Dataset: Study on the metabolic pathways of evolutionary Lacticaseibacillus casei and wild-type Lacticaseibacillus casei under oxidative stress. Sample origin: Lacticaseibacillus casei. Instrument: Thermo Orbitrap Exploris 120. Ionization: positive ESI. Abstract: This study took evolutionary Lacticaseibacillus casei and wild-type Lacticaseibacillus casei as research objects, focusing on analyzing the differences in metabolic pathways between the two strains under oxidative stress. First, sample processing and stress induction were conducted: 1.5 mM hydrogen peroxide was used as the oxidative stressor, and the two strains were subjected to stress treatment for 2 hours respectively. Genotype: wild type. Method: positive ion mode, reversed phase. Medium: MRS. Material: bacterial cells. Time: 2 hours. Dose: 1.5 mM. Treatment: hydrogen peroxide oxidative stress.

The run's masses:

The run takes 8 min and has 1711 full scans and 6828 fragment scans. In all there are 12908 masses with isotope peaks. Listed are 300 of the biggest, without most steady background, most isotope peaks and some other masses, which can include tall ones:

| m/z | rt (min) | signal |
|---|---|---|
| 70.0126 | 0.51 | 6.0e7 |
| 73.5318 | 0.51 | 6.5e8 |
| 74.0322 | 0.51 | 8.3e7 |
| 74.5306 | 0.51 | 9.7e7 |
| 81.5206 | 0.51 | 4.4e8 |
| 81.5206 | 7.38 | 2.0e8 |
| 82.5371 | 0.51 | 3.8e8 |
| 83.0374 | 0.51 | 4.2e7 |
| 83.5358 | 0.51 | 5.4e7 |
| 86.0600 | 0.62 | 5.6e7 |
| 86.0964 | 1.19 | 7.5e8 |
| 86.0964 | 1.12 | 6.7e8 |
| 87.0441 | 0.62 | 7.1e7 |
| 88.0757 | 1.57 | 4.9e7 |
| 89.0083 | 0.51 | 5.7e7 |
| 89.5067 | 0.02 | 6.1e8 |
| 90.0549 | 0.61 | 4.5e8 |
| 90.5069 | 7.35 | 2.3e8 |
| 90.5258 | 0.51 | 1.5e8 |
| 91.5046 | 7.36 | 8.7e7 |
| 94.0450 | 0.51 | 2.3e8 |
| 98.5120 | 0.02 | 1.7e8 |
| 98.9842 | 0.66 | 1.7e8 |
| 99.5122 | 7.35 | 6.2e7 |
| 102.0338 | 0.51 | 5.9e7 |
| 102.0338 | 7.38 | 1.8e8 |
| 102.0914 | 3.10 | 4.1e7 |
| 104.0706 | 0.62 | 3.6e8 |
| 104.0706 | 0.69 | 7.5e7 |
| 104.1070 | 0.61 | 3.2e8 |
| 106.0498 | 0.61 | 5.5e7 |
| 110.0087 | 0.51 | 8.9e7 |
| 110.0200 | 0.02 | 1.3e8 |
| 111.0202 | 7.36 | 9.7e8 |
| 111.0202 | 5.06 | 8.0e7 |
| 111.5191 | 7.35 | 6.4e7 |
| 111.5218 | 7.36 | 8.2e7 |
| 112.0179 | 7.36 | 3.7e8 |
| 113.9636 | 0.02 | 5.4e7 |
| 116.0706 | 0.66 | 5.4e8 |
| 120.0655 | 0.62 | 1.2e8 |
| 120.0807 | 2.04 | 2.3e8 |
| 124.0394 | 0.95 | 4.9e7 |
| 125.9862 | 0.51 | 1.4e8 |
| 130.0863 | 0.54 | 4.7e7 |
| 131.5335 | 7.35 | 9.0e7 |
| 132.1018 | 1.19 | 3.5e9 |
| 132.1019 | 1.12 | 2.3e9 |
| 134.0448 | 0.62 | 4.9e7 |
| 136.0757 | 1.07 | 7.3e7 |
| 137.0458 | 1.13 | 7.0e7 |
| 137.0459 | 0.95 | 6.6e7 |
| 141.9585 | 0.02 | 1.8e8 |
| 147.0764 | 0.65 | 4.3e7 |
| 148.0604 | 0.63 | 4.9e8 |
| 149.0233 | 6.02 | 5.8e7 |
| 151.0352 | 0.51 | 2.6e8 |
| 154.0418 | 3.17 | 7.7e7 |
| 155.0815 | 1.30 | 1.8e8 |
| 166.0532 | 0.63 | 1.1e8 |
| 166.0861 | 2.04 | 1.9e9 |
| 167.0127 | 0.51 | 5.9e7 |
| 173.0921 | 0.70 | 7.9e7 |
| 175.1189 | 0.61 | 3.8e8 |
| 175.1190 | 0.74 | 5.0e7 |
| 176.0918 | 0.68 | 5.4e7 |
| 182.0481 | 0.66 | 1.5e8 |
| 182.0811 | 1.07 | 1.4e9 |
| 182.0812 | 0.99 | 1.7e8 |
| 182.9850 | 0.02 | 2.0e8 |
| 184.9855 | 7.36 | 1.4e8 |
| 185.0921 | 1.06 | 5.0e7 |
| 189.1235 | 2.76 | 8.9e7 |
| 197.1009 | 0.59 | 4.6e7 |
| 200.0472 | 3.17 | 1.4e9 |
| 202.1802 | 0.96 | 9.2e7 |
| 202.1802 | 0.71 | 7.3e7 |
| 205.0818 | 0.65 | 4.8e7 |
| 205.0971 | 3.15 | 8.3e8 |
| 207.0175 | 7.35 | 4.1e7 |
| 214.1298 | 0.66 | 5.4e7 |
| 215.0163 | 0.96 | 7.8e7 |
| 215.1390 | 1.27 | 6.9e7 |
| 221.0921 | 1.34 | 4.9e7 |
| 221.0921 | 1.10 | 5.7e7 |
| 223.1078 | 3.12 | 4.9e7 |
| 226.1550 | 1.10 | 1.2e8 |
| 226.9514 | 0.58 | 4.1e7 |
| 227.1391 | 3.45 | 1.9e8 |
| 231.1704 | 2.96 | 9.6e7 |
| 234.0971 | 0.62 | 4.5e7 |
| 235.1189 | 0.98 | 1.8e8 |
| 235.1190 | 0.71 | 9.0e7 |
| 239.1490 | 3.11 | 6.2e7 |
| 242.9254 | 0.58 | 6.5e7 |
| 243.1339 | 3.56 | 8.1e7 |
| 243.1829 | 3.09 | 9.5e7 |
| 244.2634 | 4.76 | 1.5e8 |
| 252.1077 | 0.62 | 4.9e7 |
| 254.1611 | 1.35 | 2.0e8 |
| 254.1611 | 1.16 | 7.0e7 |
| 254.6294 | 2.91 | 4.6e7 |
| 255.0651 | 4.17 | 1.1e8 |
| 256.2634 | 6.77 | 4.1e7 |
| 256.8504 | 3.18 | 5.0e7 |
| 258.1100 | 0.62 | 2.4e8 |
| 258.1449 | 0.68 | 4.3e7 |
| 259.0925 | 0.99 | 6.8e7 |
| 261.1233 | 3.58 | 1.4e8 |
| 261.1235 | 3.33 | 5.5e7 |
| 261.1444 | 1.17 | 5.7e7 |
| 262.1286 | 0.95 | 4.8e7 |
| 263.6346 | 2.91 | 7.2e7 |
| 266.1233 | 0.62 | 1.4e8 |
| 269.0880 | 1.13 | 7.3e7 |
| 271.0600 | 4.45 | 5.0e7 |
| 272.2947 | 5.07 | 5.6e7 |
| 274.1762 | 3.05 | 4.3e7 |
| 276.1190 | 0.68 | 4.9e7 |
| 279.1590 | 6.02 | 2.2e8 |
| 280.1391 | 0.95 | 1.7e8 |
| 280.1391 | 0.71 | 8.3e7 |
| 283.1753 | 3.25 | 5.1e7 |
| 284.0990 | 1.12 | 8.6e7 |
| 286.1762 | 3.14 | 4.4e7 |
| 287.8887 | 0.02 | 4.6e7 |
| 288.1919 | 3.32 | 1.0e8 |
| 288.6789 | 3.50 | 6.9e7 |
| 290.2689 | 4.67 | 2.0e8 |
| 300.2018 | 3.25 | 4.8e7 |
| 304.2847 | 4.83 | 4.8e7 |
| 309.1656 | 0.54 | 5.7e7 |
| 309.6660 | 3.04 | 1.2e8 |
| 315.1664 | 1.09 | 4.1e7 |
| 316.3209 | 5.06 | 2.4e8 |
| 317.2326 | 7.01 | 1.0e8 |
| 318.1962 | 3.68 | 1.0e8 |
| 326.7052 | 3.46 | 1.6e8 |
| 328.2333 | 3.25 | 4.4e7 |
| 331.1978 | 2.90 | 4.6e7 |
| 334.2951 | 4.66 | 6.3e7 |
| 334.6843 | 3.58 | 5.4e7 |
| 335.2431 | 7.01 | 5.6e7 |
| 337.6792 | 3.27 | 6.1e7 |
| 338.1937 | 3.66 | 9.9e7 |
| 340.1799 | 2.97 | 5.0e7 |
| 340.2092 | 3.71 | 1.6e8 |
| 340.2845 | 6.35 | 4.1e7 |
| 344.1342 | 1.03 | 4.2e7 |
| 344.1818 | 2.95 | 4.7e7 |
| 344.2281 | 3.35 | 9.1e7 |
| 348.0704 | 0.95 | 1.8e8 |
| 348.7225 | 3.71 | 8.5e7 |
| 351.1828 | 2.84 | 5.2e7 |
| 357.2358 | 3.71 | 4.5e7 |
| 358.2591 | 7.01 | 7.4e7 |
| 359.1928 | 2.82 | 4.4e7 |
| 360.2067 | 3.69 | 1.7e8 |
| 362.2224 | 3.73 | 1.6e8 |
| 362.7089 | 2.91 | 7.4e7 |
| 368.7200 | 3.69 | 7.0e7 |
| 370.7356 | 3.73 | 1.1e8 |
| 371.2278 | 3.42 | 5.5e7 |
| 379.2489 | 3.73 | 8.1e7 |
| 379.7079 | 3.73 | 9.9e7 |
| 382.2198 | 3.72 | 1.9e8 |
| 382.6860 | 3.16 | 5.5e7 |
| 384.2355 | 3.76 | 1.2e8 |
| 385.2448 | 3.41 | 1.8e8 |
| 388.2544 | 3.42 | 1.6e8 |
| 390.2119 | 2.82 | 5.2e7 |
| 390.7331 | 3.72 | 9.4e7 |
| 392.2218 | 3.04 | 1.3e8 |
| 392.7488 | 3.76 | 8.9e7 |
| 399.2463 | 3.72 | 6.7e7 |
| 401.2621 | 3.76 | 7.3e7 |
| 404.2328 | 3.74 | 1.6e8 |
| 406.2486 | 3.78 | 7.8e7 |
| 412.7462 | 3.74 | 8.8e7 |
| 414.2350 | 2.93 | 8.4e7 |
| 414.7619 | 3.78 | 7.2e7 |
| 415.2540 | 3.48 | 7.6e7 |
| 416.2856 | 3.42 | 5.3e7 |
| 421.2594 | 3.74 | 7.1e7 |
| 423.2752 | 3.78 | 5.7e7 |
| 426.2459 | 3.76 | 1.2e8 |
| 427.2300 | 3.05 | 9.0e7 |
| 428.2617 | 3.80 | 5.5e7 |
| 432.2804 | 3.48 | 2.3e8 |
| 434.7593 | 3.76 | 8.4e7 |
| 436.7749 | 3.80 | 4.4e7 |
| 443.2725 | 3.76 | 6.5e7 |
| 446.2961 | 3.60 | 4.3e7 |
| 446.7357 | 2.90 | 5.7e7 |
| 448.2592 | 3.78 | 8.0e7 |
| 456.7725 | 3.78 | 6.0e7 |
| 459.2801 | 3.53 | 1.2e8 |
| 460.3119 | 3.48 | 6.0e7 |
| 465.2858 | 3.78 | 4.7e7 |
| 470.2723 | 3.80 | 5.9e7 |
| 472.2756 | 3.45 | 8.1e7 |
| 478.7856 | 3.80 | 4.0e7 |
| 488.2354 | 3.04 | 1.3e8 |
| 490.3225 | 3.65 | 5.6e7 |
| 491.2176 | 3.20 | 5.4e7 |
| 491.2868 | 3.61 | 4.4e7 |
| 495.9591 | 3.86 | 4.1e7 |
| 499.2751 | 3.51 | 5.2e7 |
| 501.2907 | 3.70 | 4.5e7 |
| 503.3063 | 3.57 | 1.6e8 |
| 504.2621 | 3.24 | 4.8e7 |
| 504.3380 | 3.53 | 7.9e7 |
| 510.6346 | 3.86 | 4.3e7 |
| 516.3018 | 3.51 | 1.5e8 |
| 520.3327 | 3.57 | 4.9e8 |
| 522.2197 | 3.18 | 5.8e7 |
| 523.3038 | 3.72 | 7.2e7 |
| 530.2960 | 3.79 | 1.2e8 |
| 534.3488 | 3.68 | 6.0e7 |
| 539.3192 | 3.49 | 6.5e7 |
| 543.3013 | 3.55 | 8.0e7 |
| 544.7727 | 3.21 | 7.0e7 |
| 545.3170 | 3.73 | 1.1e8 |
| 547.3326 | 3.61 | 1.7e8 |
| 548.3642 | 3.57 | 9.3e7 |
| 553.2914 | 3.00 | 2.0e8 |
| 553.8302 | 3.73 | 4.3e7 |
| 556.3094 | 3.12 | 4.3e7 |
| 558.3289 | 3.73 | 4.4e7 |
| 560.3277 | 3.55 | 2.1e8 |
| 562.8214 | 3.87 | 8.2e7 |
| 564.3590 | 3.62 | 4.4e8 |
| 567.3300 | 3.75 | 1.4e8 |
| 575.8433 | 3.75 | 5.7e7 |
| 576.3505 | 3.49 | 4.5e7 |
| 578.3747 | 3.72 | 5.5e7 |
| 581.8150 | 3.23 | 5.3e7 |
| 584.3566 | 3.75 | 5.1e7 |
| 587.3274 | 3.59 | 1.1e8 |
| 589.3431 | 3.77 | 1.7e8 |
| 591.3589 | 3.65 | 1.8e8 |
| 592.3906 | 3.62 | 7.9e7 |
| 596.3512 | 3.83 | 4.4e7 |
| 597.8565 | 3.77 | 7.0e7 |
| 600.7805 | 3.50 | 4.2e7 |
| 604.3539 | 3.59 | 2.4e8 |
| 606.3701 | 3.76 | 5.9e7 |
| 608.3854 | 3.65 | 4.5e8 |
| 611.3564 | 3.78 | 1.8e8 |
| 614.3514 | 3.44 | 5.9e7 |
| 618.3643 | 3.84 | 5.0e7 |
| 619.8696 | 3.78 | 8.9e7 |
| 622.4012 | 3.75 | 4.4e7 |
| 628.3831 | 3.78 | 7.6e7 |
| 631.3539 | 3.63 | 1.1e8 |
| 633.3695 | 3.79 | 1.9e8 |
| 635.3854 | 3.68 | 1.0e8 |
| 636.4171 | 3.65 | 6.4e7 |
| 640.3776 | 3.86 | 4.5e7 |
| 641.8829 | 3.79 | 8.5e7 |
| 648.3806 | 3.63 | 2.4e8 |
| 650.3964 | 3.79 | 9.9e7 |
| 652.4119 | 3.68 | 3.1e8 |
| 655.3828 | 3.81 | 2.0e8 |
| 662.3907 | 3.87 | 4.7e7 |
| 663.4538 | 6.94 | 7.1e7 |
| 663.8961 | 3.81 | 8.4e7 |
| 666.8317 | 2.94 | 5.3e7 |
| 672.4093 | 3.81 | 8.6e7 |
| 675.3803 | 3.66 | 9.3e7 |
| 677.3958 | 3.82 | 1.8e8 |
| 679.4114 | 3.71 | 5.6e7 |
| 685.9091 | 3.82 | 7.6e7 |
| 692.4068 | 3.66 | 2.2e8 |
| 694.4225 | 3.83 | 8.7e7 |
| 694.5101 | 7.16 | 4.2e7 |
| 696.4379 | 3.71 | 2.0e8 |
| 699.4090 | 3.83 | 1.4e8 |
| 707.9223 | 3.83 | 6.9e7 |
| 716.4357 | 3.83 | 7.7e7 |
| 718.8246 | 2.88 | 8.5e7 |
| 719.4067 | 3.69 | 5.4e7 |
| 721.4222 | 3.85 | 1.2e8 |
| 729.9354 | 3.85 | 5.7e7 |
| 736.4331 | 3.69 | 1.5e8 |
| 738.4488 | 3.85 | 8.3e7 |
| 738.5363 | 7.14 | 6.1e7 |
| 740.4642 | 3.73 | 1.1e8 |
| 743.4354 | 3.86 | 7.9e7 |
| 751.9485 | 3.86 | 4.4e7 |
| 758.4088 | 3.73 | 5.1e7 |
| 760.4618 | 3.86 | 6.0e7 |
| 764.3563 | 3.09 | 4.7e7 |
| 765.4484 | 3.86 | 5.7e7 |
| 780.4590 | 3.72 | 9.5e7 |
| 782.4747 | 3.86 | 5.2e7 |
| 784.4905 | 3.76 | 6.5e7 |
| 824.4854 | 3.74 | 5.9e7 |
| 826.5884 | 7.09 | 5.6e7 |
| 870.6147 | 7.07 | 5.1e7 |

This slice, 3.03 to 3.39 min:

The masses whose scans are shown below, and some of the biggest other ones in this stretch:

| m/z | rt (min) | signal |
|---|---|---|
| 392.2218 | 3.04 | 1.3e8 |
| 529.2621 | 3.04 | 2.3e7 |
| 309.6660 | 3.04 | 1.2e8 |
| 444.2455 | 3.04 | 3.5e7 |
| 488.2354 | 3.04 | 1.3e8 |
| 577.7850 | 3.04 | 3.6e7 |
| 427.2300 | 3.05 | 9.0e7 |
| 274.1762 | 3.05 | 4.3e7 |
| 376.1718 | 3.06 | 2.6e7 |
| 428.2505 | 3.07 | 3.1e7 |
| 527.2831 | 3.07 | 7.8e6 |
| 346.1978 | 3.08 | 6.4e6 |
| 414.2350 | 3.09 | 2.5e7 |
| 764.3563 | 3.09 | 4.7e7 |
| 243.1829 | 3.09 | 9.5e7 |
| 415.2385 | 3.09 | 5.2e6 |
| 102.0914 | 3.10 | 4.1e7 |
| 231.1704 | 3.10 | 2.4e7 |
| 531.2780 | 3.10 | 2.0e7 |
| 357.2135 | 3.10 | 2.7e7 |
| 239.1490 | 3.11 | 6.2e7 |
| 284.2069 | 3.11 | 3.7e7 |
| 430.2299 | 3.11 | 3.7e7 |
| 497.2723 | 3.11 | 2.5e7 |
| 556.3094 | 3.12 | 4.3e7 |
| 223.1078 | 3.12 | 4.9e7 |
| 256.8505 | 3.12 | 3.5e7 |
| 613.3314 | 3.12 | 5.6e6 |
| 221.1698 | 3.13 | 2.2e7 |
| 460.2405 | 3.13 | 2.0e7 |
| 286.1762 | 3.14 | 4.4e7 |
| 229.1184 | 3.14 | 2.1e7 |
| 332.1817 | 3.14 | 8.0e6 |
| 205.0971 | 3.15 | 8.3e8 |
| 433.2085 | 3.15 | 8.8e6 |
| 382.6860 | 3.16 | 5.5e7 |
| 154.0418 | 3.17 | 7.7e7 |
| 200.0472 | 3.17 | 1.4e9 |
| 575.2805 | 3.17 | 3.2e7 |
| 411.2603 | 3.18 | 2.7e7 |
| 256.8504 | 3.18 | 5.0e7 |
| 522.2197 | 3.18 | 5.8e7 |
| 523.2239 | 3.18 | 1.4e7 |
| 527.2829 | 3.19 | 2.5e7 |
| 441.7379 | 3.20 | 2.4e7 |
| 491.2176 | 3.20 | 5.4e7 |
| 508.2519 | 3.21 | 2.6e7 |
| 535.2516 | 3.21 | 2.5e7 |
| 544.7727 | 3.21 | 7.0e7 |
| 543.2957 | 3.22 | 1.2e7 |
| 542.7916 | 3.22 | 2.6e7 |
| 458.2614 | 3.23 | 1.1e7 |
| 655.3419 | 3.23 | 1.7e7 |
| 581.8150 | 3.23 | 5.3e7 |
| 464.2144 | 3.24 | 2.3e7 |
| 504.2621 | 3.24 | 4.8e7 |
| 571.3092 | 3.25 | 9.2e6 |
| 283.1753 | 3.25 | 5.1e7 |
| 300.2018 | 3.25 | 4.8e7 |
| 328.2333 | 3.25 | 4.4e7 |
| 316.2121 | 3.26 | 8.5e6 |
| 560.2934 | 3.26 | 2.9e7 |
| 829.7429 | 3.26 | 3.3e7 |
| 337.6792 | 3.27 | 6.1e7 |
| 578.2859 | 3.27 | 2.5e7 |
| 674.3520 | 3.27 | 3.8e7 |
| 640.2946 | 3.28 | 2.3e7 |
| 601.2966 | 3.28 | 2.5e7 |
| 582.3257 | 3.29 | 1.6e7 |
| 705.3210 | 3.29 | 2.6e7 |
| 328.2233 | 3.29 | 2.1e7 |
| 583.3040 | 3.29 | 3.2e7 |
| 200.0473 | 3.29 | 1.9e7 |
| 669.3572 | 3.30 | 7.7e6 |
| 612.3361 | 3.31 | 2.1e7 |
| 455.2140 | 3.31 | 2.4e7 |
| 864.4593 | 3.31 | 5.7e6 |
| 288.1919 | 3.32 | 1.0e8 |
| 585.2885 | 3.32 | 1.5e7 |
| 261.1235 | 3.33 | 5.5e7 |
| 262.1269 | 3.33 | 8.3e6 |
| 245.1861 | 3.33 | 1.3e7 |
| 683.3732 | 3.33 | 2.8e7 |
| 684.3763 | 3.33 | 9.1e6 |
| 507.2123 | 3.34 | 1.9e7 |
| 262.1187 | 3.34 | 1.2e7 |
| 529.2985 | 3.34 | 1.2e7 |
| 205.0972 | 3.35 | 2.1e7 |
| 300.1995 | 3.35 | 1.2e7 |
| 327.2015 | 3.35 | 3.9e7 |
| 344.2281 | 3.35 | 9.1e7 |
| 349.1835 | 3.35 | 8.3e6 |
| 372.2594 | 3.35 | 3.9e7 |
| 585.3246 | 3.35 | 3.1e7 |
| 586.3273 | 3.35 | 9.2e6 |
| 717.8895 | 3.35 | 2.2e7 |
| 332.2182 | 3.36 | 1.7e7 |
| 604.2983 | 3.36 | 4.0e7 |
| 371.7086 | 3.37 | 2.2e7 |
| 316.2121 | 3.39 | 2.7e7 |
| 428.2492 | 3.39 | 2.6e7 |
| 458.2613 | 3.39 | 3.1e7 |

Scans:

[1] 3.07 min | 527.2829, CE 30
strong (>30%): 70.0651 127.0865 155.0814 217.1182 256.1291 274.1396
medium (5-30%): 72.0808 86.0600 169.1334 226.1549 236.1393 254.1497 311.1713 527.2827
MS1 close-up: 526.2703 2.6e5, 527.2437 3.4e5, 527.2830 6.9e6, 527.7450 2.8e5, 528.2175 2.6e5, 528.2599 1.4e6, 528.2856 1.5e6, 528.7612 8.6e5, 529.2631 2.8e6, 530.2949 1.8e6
Tentative composition C23H39N6O8+. (p = 0.56)

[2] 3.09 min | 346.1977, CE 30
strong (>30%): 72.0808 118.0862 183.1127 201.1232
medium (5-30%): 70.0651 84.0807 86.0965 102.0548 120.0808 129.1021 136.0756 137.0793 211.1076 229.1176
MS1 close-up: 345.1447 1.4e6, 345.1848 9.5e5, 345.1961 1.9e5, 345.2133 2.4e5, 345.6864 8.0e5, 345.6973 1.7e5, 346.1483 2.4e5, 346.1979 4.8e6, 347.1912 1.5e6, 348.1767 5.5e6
[M+H]+ of C15H27N3O6; a weak lead is Glu-Val-Val, CC(C)C(NC(=O)C(NC(=O)C(N)CCC(=O)O)C(C)C)C(=O)O or something close to it. (p = 0.58) Likely class: Polypeptides.

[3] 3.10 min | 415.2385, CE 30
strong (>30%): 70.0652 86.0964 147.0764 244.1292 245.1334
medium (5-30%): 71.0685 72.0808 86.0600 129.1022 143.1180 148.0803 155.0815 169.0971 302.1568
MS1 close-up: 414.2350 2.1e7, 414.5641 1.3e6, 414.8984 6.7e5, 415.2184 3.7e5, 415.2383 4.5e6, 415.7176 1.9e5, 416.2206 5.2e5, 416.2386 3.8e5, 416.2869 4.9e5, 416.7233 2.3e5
Composition C18H32N5O6+; not identified further. (p = 0.96) Likely class: Polypeptides. What was isolated is the M+1 isotope of that ion.

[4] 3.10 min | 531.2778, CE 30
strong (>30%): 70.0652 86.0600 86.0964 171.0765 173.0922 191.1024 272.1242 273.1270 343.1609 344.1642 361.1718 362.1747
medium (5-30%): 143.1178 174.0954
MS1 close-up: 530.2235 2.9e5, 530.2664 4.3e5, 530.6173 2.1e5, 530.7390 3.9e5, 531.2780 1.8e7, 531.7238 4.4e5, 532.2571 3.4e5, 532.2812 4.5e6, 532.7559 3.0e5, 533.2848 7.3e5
Ion C22H39N6O9+, likely [M+H]+ of C22H38N6O9; structure open. A better scan would help confirm this. (p = 0.91)

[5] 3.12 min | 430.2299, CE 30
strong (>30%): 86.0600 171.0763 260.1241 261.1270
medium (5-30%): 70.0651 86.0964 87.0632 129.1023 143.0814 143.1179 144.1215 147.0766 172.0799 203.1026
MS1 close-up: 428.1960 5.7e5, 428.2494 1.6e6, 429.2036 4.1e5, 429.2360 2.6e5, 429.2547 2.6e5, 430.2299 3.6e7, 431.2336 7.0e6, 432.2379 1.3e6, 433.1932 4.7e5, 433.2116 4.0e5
Ion C18H32N5O7+, likely [M+H]+ of C18H31N5O7; structure open. (p = 0.94) Likely class: Carboxylic acids and derivatives.

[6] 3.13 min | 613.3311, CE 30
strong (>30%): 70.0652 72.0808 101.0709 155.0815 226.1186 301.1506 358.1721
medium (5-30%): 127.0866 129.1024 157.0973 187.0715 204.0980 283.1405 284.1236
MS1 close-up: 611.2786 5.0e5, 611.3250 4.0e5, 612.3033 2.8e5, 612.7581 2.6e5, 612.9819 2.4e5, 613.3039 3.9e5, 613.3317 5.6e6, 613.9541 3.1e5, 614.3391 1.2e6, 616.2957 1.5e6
Ion C26H45N8O9+, likely [M+H]+ of C26H44N8O9; structure open. (p = 0.79)

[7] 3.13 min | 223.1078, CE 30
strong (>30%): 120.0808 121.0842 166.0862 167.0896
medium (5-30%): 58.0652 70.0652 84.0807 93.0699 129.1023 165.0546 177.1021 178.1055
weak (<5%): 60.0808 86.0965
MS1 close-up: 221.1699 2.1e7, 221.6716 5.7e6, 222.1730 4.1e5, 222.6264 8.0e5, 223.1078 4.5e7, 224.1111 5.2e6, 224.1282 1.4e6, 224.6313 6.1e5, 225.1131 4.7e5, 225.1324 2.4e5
Composition C11H15N2O3+; not identified further. Much of the strong signal is not assigned to this ion.

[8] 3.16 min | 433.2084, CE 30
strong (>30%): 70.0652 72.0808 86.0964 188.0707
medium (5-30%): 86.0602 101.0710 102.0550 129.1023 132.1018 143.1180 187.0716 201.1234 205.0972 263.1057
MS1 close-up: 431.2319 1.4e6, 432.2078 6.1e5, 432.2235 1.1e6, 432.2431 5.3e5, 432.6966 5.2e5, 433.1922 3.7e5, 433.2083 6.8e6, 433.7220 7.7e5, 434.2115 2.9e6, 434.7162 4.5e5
[M+H]+ of C21H28N4O6; a weak lead is CCC(C)C(N)C(=O)NC(CC(=O)O)C(=O)NC(Cc1c[nH]c2ccccc12)C(=O)O or something close to it. (p = 0.51)

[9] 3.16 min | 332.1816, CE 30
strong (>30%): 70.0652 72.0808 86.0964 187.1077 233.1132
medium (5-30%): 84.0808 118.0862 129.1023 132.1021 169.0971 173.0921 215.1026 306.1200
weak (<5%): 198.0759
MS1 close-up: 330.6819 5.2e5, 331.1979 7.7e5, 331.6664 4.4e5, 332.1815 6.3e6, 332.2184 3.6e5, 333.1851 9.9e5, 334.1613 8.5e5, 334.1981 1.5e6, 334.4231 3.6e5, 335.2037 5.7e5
[M+H]+ of C14H25N3O6; a weak lead is Val-Asp-Val, CC(C)C(N)C(=O)NC(CC(=O)O)C(=O)NC(C(=O)O)C(C)C or something close to it. (p = 0.61)

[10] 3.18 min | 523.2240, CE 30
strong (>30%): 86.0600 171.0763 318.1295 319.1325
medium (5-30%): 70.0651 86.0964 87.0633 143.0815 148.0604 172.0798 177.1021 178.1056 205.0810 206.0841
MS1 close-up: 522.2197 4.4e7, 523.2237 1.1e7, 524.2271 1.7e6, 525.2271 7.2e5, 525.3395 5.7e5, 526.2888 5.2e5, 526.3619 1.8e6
Ion C23H32N5O9+, likely [M+H]+ of C23H31N5O9; structure open. (p = 0.89) Likely class: Carboxylic acids and derivatives. What was isolated is the M+1 isotope of that ion.

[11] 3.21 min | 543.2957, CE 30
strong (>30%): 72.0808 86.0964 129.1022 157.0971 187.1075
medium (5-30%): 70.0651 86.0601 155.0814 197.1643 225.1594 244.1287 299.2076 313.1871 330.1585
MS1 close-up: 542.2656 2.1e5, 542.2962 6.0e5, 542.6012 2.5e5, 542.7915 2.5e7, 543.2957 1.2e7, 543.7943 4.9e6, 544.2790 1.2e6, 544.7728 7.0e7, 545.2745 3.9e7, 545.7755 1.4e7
Fragments with one fitting formula: 157.0971 C7H13N2O2+, 129.1022 C6H13N2O+, 86.0964 C5H12N+, 72.0808 C4H10N+, 70.0651 C4H8N+. Candidate ion formulas, none certain: C24H43N6O6S+, score 0.17. The spectrum may be mixed.

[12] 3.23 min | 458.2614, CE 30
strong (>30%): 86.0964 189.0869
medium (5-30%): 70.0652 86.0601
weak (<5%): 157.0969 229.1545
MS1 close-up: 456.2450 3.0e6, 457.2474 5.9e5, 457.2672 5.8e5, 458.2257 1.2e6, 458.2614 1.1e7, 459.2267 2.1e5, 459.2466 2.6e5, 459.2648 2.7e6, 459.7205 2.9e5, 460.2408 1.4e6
Tentative composition C20H36N5O7+. (p = 0.76)

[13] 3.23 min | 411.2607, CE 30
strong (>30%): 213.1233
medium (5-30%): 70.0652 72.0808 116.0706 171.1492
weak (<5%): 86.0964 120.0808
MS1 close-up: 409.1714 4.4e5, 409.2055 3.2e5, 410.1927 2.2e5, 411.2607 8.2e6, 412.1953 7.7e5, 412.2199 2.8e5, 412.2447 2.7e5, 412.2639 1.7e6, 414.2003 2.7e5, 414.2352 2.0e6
Likely CC(C)C(N)C(=O)NC(C(=O)N1CCCC1C(=O)N1CCCC1C(=O)O)C(C)C or a close isomer (C20H34N4O5, [M+H]+). (p = 0.76) Likely class: Polypeptides.

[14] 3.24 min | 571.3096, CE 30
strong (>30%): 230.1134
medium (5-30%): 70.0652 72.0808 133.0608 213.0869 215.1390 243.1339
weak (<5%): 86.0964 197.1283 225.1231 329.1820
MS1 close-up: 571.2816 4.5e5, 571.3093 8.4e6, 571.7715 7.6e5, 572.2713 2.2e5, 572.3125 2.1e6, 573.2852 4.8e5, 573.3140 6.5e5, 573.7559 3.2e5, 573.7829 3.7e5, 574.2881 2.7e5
Fragments with one fitting formula: 72.0808 C4H10N+, 70.0652 C4H8N+.

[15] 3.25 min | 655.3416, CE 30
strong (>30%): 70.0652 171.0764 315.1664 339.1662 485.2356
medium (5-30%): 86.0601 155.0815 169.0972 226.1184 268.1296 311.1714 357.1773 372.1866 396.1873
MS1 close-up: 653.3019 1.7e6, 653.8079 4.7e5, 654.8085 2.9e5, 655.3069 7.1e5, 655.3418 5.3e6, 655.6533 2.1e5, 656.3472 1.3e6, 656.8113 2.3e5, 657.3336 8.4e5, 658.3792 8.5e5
Ion C28H47N8O10+, likely [M+H]+ of C28H46N8O10; structure open. (p = 0.79)

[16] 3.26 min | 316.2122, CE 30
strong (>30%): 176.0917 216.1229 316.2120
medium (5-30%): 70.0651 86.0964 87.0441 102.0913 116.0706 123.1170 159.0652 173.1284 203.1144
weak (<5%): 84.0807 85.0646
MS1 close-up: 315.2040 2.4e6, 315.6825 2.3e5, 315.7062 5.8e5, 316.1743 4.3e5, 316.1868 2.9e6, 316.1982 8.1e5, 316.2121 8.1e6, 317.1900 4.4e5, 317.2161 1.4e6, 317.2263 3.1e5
[M+H]+ of C16H29NO5; best candidate, uncertain: COC(=O)CCC(=O)OCCN1C(C)(C)CC(O)CC1(C)C. (p = 0.63).
Candidates for C16H29NO5 [M+H]+, with the chance of each: COC(=O)CCC(=O)OCCN1C(C)(C)CC(O)CC1(C)C (0.63); C=C(CC(=O)OC)OOCCN1C(C)(C)CC(O)CC1(C)C (0.07); COC(=O)CCC(=O)OCCN1C(C)(C)CCC(O)C1(C)C (0.03); other (0.27)

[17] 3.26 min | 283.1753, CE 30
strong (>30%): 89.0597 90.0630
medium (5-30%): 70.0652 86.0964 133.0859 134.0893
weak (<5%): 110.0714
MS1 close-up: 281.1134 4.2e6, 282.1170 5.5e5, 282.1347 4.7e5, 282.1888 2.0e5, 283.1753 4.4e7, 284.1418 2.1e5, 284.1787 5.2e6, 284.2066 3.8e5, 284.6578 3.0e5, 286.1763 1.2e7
Fragments with one fitting formula: 133.0859 C6H13O3+, 89.0597 C4H9O2+, 86.0964 C5H12N+, 70.0652 C4H8N+.

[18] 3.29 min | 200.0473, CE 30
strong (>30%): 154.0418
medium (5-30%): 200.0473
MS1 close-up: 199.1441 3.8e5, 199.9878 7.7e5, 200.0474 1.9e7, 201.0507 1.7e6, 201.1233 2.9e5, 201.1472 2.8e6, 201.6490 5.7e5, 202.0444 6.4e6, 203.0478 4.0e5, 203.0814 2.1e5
Neutral losses: CH2O2 to 154.0418. [M+H]+ of C9H10ClNO2, probably Fenclonine, NC(Cc1ccc(Cl)cc1)C(=O)O. (p = 0.85).
Candidates for C9H10ClNO2 [M+H]+, with the chance of each: Fenclonine, NC(Cc1ccc(Cl)cc1)C(=O)O (0.85); other (0.15)

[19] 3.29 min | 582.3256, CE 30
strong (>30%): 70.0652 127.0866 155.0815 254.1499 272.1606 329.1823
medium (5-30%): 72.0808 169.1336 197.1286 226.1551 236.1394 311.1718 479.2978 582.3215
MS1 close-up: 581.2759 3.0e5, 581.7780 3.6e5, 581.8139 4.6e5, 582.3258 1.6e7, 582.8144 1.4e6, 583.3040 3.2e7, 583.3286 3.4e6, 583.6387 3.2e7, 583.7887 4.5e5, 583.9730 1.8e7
Ion C26H44N7O8+, likely [M+H]+ of C26H43N7O8; structure open. A better scan would help confirm this. (p = 0.88).
Candidates for C26H43N7O8 [M+H]+, with the chance of each: CC(C)C(NC(=O)C1CCCN1C(=O)CN)C(=O)NCC(=O)N1CCCC1C(=O)NC(C(=O)NCC(=O)O)C(C)C (in silico) (0.15); other (0.85)

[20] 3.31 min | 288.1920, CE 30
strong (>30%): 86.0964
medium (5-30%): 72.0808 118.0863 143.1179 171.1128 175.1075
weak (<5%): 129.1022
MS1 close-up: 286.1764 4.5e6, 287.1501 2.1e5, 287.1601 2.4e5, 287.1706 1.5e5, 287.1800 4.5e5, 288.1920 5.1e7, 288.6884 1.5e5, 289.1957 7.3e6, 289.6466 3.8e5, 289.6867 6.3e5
[M+H]+ of C13H25N3O4; a weak lead is Ile-Gly-Val, CCC(C)C(N)C(=O)NCC(=O)NC(C(=O)O)C(C)C or something close to it. (p = 0.57) Likely class: Polypeptides.

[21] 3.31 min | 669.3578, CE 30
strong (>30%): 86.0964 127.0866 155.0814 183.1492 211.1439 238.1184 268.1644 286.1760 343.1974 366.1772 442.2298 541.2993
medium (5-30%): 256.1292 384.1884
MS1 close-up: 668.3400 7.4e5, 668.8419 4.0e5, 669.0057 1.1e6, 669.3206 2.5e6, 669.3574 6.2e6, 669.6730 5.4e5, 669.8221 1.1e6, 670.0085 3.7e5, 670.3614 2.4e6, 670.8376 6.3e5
Ion C29H49N8O10+, likely [M+H]+ of C29H48N8O10; structure open. (p = 0.83). Likely class: Polypeptides.
Candidates for C29H48N8O10 [M+H]+, with the chance of each: CC(C)CC(NC(=O)C1CCCN1C(=O)CNC(=O)C(NC(=O)C1CCCN1C(=O)CNC(=O)C(C)N)C(C)O)C(=O)NCC(=O)O (in silico) (0.11); other (0.89)

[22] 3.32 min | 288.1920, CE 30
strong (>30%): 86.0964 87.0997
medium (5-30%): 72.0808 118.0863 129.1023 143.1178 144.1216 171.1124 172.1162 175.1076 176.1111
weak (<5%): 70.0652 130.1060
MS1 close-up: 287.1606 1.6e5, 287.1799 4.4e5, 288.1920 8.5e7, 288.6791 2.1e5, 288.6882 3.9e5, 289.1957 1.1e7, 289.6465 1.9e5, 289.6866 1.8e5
[M+H]+ of C13H25N3O4; a weak lead is Ile-Gly-Val, CCC(C)C(N)C(=O)NCC(=O)NC(C(=O)O)C(C)C or something close to it. (p = 0.53) Likely class: Polypeptides.

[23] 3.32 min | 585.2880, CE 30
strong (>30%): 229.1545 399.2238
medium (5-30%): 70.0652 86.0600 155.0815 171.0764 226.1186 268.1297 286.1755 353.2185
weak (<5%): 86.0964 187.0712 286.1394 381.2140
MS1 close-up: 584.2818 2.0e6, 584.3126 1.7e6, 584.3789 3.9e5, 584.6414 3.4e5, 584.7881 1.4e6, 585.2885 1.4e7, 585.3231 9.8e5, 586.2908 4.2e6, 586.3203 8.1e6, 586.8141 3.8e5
Ion C25H41N6O10+, likely [M+H]+ of C25H40N6O10; structure open. (p = 0.74)

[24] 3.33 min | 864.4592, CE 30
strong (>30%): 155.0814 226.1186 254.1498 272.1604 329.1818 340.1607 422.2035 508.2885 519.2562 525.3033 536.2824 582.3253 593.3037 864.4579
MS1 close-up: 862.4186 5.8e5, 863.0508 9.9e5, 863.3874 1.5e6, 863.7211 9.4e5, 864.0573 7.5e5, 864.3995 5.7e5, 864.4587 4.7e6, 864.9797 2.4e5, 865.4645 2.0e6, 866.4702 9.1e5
Fragments with one fitting formula: 155.0814 C7H11N2O2+.

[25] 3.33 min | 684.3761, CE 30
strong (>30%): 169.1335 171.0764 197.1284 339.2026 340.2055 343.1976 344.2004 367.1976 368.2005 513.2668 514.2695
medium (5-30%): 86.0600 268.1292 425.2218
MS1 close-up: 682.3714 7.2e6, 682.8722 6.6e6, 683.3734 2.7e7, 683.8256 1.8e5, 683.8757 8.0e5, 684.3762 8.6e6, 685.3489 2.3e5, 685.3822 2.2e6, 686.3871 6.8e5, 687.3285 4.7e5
Fragments with one fitting formula: 171.0764 C7H11N2O3+, 169.1335 C9H17N2O+, 86.0600 C4H8NO+. Candidate ion formulas, none certain: C39H50N5O6+, score 0.14.

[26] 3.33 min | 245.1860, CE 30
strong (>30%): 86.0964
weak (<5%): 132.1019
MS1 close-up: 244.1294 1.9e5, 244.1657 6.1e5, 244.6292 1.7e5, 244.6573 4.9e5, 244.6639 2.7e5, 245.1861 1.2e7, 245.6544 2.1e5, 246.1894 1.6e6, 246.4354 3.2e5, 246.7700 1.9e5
Ion C12H25N2O3+, likely [M+H]+ of C12H24N2O3; structure open. (p = 1.00). Likely class: Carboxylic acids and derivatives.
Candidates for C12H24N2O3 [M+H]+, with the chance of each: Isoleucylisoleucine, CCC(C)C(N)C(=O)NC(C(=O)O)C(C)CC (0.06); Leucylleucine, CC(C)CC(N)C(=O)NC(CC(C)C)C(=O)O (0.05); H-Leu-Ile-OH, CCC(C)C(NC(=O)C(N)CC(C)C)C(=O)O (0.05); H-Ile-Leu-OH, CCC(C)C(N)C(=O)NC(CC(C)C)C(=O)O (0.04); other (0.80)

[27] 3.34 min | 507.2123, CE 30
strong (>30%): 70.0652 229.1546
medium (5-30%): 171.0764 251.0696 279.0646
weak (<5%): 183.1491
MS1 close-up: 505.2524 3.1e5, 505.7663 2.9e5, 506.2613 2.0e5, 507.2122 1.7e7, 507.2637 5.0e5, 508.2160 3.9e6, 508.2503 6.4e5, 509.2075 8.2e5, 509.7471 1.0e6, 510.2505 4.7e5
Ion C20H35N4O9S+, likely [M+H]+ of C20H34N4O9S; structure open. (p = 0.86) Likely class: Polypeptides.

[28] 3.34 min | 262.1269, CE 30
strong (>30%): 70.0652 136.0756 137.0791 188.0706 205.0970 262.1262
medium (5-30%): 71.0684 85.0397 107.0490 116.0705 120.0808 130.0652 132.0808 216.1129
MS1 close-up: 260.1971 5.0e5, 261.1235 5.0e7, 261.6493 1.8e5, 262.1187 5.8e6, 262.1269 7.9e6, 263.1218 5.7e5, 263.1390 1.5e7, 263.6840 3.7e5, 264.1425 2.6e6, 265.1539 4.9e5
Ion C14H17N2O3+, likely [M+H]+ of C14H16N2O3; structure open. What was isolated is the M+1 isotope of that ion. (p = 0.78)

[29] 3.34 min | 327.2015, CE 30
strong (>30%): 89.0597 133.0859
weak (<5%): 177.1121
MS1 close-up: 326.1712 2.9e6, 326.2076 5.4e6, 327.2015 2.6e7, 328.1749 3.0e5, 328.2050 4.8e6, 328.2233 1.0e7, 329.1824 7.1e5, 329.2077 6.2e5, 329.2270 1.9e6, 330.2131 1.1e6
C14H30O8, seen as [M+H]+; assigned to heptaethylene glycol, OCCOCCOCCOCCOCCOCCOCCO. (p = 0.97). Likely class: Organooxygen compounds.
Candidates for C14H30O8 [M+H]+, with the chance of each: heptaethylene glycol, OCCOCCOCCOCCOCCOCCOCCO (0.97); other (0.03)

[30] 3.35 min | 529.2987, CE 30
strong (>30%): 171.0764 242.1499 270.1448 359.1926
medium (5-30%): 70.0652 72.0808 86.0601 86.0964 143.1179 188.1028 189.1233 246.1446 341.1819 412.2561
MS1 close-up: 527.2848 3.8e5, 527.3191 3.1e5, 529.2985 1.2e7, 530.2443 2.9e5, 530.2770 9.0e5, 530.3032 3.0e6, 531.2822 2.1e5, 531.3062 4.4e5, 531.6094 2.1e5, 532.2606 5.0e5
Ion C23H41N6O8+, likely [M+H]+ of C23H40N6O8; structure open. (p = 0.89)

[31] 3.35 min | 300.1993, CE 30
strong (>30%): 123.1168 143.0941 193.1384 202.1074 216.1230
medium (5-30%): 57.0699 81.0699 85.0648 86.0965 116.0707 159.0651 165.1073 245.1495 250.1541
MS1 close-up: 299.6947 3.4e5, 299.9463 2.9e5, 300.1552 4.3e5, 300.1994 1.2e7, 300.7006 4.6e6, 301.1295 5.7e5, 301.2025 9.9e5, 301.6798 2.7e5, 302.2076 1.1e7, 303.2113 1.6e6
Reads as multiply charged ion. Another ion of the same compound would help confirm this. (p = 0.90)

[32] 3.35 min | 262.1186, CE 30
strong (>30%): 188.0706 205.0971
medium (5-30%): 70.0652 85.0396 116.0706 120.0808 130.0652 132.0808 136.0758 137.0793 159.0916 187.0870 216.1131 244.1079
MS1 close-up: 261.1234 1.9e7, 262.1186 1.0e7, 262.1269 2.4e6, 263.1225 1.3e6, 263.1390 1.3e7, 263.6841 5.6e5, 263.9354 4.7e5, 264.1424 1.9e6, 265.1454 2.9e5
Neutral losses: CH2O2 to 216.1131. [M+H]+ of C13H15N3O3; a weak lead is Glycyl-tryptophan, NCC(=O)NC(Cc1c[nH]c2ccccc12)C(=O)O or something close to it. (p = 0.66) Likely class: Carboxylic acids and derivatives.

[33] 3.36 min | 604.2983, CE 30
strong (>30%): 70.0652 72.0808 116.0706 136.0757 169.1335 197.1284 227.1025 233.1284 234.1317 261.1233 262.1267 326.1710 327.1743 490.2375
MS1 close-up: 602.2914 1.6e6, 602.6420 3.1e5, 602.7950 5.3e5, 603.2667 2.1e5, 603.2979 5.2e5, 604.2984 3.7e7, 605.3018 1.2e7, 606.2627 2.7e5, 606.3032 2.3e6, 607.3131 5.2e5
Likely beta-casochemotide-1, CC(C)C(NC(=O)C1CCCN1C(=O)C(N)Cc1ccc(O)cc1)C(=O)NC(CCC(=O)O)C(=O)N1CCCC1C(=O)O or a close isomer (C29H41N5O9, [M+H]+). (p = 0.73) Likely class: Polypeptides.

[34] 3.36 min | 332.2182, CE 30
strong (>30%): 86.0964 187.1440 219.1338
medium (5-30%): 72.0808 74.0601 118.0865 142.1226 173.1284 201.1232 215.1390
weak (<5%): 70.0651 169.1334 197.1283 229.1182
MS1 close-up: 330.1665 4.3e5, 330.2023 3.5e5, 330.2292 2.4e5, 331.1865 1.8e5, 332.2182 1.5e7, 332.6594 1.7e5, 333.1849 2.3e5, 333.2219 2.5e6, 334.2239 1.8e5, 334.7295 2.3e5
[M+H]+ of C15H29N3O5; a weak lead is Ile-Thr-Val, CCC(C)C(N)C(=O)NC(C(=O)NC(C(=O)O)C(C)C)C(C)O or something close to it. (p = 0.52). Likely class: Polypeptides.
Candidates for C15H29N3O5 [M+H]+, with the chance of each: Ile-Thr-Val, CCC(C)C(N)C(=O)NC(C(=O)NC(C(=O)O)C(C)C)C(C)O (0.41); Leu-Thr-Val, CC(C)CC(N)C(=O)NC(C(=O)NC(C(=O)O)C(C)C)C(C)O (0.07); other (0.52)

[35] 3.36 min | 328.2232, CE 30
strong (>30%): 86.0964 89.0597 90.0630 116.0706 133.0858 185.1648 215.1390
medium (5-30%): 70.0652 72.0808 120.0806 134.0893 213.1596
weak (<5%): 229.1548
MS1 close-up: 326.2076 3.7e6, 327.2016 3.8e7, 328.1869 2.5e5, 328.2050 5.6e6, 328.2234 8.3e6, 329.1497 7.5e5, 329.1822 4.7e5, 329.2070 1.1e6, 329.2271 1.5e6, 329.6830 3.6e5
[M+H]+ of C16H29N3O4; a weak lead is Leu-Val-Pro, CC(C)CC(N)C(=O)NC(C(=O)N1CCCC1C(=O)O)C(C)C or something close to it. (p = 0.51).
Candidates for C16H29N3O4 [M+H]+, with the chance of each: Leu-Val-Pro, CC(C)CC(N)C(=O)NC(C(=O)N1CCCC1C(=O)O)C(C)C (0.09); Ile-Val-Pro, CCC(C)C(N)C(=O)NC(C(=O)N1CCCC1C(=O)O)C(C)C (0.05); other (0.86)

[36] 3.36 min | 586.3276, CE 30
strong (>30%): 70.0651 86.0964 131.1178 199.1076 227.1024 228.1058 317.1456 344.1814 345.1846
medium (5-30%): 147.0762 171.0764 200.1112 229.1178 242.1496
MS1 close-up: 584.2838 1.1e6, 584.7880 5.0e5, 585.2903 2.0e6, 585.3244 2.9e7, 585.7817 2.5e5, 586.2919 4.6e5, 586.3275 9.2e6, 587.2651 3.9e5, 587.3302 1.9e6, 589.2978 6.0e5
Ion C26H45N6O9+, likely [M+H]+ of C26H44N6O9; structure open. (p = 0.91) Likely class: Carboxylic acids and derivatives. What was isolated is the M+1 isotope of that ion.

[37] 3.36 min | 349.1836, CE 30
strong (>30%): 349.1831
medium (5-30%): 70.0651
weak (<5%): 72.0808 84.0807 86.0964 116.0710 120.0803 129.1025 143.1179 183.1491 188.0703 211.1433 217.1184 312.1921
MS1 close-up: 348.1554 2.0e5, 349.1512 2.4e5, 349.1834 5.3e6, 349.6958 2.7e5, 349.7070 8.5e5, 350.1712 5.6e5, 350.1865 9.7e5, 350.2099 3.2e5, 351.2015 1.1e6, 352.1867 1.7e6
Appears at about the same time as scan 29, and the two masses fit one molecule, C14H30O8, as [M+H]+ there and [M+Na]+ here. From this scan alone: Fragments with one fitting formula: 143.1179 C7H15N2O+, 129.1025 C6H13N2O+, 86.0964 C5H12N+, 72.0808 C4H10N+, 70.0651 C4H8N+.

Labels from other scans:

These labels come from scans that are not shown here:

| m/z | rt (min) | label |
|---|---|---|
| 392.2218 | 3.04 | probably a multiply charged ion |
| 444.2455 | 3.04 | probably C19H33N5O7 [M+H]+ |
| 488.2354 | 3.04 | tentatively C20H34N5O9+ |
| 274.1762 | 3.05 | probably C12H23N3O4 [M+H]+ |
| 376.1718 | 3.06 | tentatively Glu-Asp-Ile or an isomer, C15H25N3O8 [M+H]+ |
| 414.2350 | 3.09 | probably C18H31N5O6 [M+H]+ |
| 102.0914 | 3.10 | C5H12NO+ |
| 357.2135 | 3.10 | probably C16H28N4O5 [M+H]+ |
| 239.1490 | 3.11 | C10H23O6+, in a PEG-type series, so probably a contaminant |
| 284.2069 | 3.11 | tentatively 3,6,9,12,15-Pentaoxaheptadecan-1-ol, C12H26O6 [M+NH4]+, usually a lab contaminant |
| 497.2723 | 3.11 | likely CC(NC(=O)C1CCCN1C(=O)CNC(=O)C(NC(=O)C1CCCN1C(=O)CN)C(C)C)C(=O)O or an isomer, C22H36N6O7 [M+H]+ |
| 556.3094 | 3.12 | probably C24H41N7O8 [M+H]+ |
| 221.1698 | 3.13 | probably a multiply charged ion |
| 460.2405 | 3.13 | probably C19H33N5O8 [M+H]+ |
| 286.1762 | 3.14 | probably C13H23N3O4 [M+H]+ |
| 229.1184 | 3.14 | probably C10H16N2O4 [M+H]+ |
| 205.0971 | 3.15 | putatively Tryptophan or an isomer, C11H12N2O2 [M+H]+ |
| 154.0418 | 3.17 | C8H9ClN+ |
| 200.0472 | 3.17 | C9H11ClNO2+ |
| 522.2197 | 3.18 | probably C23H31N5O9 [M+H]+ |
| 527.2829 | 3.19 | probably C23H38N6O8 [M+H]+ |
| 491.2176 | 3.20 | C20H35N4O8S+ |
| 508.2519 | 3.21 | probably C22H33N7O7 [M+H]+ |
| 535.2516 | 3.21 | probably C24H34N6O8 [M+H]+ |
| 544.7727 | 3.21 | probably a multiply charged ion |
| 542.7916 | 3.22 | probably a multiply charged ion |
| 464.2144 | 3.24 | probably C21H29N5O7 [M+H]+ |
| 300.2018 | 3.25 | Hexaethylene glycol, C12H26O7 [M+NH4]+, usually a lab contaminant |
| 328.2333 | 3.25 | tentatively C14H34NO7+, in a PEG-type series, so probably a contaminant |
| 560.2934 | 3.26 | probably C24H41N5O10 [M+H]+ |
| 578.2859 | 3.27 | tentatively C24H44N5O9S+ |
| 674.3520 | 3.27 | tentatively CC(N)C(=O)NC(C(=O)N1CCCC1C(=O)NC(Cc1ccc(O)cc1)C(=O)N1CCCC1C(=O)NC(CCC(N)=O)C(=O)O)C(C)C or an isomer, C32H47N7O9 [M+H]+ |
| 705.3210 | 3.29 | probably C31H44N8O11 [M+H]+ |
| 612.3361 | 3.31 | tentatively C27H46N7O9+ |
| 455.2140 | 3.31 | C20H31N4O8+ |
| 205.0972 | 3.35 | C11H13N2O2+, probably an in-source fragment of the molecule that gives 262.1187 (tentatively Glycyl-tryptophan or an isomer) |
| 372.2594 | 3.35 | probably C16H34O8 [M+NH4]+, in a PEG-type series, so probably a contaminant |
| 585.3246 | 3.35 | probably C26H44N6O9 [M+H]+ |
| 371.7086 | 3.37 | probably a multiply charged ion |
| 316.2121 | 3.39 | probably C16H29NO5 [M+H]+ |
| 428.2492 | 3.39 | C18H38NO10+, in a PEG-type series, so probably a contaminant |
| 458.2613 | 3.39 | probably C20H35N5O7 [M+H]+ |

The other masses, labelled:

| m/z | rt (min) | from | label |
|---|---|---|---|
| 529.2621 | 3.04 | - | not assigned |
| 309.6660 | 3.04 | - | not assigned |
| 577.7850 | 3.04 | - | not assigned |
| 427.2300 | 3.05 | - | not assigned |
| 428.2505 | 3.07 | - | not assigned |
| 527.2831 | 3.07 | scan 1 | tentatively C23H39N6O8+ |
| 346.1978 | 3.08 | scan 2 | tentatively Glu-Val-Val or an isomer, C15H27N3O6 [M+H]+ |
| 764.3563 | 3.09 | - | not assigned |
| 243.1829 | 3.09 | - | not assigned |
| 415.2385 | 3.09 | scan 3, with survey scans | probably an isotope peak of 414.2350 |
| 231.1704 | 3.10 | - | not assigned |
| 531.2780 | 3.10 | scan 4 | probably C22H38N6O9 [M+H]+ |
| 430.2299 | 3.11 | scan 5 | probably C18H31N5O7 [M+H]+ |
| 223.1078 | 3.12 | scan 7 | probably C11H15N2O3+ (the spectrum may be mixed) |
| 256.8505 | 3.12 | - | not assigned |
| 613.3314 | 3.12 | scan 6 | probably C26H44N8O9 [M+H]+ |
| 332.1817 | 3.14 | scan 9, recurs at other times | tentatively Val-Asp-Val or an isomer, C14H25N3O6 [M+H]+ (perhaps background, or a peak's tail) |
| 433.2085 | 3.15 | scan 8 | tentatively CCC(C)C(N)C(=O)NC(CC(=O)O)C(=O)NC(Cc1c[nH]c2ccccc12)C(=O)O or an isomer, C21H28N4O6 [M+H]+ |
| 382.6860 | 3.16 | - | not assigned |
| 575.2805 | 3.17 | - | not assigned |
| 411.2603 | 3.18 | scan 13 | likely CC(C)C(N)C(=O)NC(C(=O)N1CCCC1C(=O)N1CCCC1C(=O)O)C(C)C or an isomer, C20H34N4O5 [M+H]+ |
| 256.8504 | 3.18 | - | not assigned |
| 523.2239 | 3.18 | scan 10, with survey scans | probably an isotope peak of 522.2197 |
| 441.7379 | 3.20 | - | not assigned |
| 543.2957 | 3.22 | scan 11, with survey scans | probably an isotope peak of 542.7916 |
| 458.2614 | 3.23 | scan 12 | tentatively C20H36N5O7+ |
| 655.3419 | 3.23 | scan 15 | probably C28H46N8O10 [M+H]+ |
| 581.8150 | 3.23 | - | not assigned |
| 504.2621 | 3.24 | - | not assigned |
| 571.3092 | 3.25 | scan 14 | not assigned |
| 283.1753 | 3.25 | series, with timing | probably [M+H]+ of the molecule that gives 300.2018 (Hexaethylene glycol), usually a lab contaminant |
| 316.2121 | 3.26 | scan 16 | tentatively COC(=O)CCC(=O)OCCN1C(C)(C)CC(O)CC1(C)C, C16H29NO5 [M+H]+, usually a lab contaminant |
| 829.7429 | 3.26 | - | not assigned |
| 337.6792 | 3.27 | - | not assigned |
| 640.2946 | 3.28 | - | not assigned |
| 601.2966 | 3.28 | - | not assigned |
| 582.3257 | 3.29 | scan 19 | probably C26H43N7O8 [M+H]+ |
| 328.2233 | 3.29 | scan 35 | tentatively Leu-Val-Pro or an isomer, C16H29N3O4 [M+H]+ |
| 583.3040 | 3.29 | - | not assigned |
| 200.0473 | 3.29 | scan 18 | likely Fenclonine, C9H10ClNO2 [M+H]+, often an added standard |
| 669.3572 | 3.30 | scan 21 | probably C29H48N8O10 [M+H]+ |
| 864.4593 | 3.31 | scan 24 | not assigned |
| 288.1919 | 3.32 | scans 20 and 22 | tentatively Ile-Gly-Val or an isomer, C13H25N3O4 [M+H]+ |
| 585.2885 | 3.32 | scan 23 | probably C25H40N6O10 [M+H]+ |
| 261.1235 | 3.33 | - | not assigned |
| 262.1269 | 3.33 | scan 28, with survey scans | probably an isotope peak of 261.1235 |
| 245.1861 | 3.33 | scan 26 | probably C12H24N2O3 [M+H]+ |
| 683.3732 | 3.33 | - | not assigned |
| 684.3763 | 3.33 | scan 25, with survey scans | probably an isotope peak of 683.3732 |
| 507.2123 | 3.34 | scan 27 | probably C20H34N4O9S [M+H]+ |
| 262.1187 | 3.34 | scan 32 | tentatively Glycyl-tryptophan or an isomer, C13H15N3O3 [M+H]+ |
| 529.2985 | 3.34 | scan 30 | probably C23H40N6O8 [M+H]+ |
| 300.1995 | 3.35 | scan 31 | probably a multiply charged ion |
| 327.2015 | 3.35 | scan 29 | heptaethylene glycol, C14H30O8 [M+H]+, usually a lab contaminant |
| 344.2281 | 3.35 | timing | probably [M+NH4]+ of the molecule that gives 327.2015 (heptaethylene glycol), usually a lab contaminant |
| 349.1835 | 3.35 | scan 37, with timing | probably [M+Na]+ of the molecule that gives 327.2015 (heptaethylene glycol), usually a lab contaminant |
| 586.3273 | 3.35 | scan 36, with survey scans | probably an isotope peak of 585.3246 |
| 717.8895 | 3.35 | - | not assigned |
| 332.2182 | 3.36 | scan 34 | tentatively Ile-Thr-Val or an isomer, C15H29N3O5 [M+H]+ |
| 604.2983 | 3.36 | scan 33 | likely beta-casochemotide-1 or an isomer, C29H41N5O9 [M+H]+ |

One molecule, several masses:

- At 3.25 min, 2 masses probably come from one molecule, Hexaethylene glycol (C12H26O7), usually a lab contaminant: 300.2018 [M+NH4]+ and 283.1753 [M+H]+.
- At 3.34 min, 2 masses probably come from one molecule, tentatively Glycyl-tryptophan or an isomer (C13H15N3O3): 262.1187 [M+H]+ and 205.0972 fragment.
- At 3.35 min, 3 masses probably come from one molecule, heptaethylene glycol (C14H30O8), usually a lab contaminant: 327.2015 [M+H]+, 349.1835 [M+Na]+ and 344.2281 [M+NH4]+.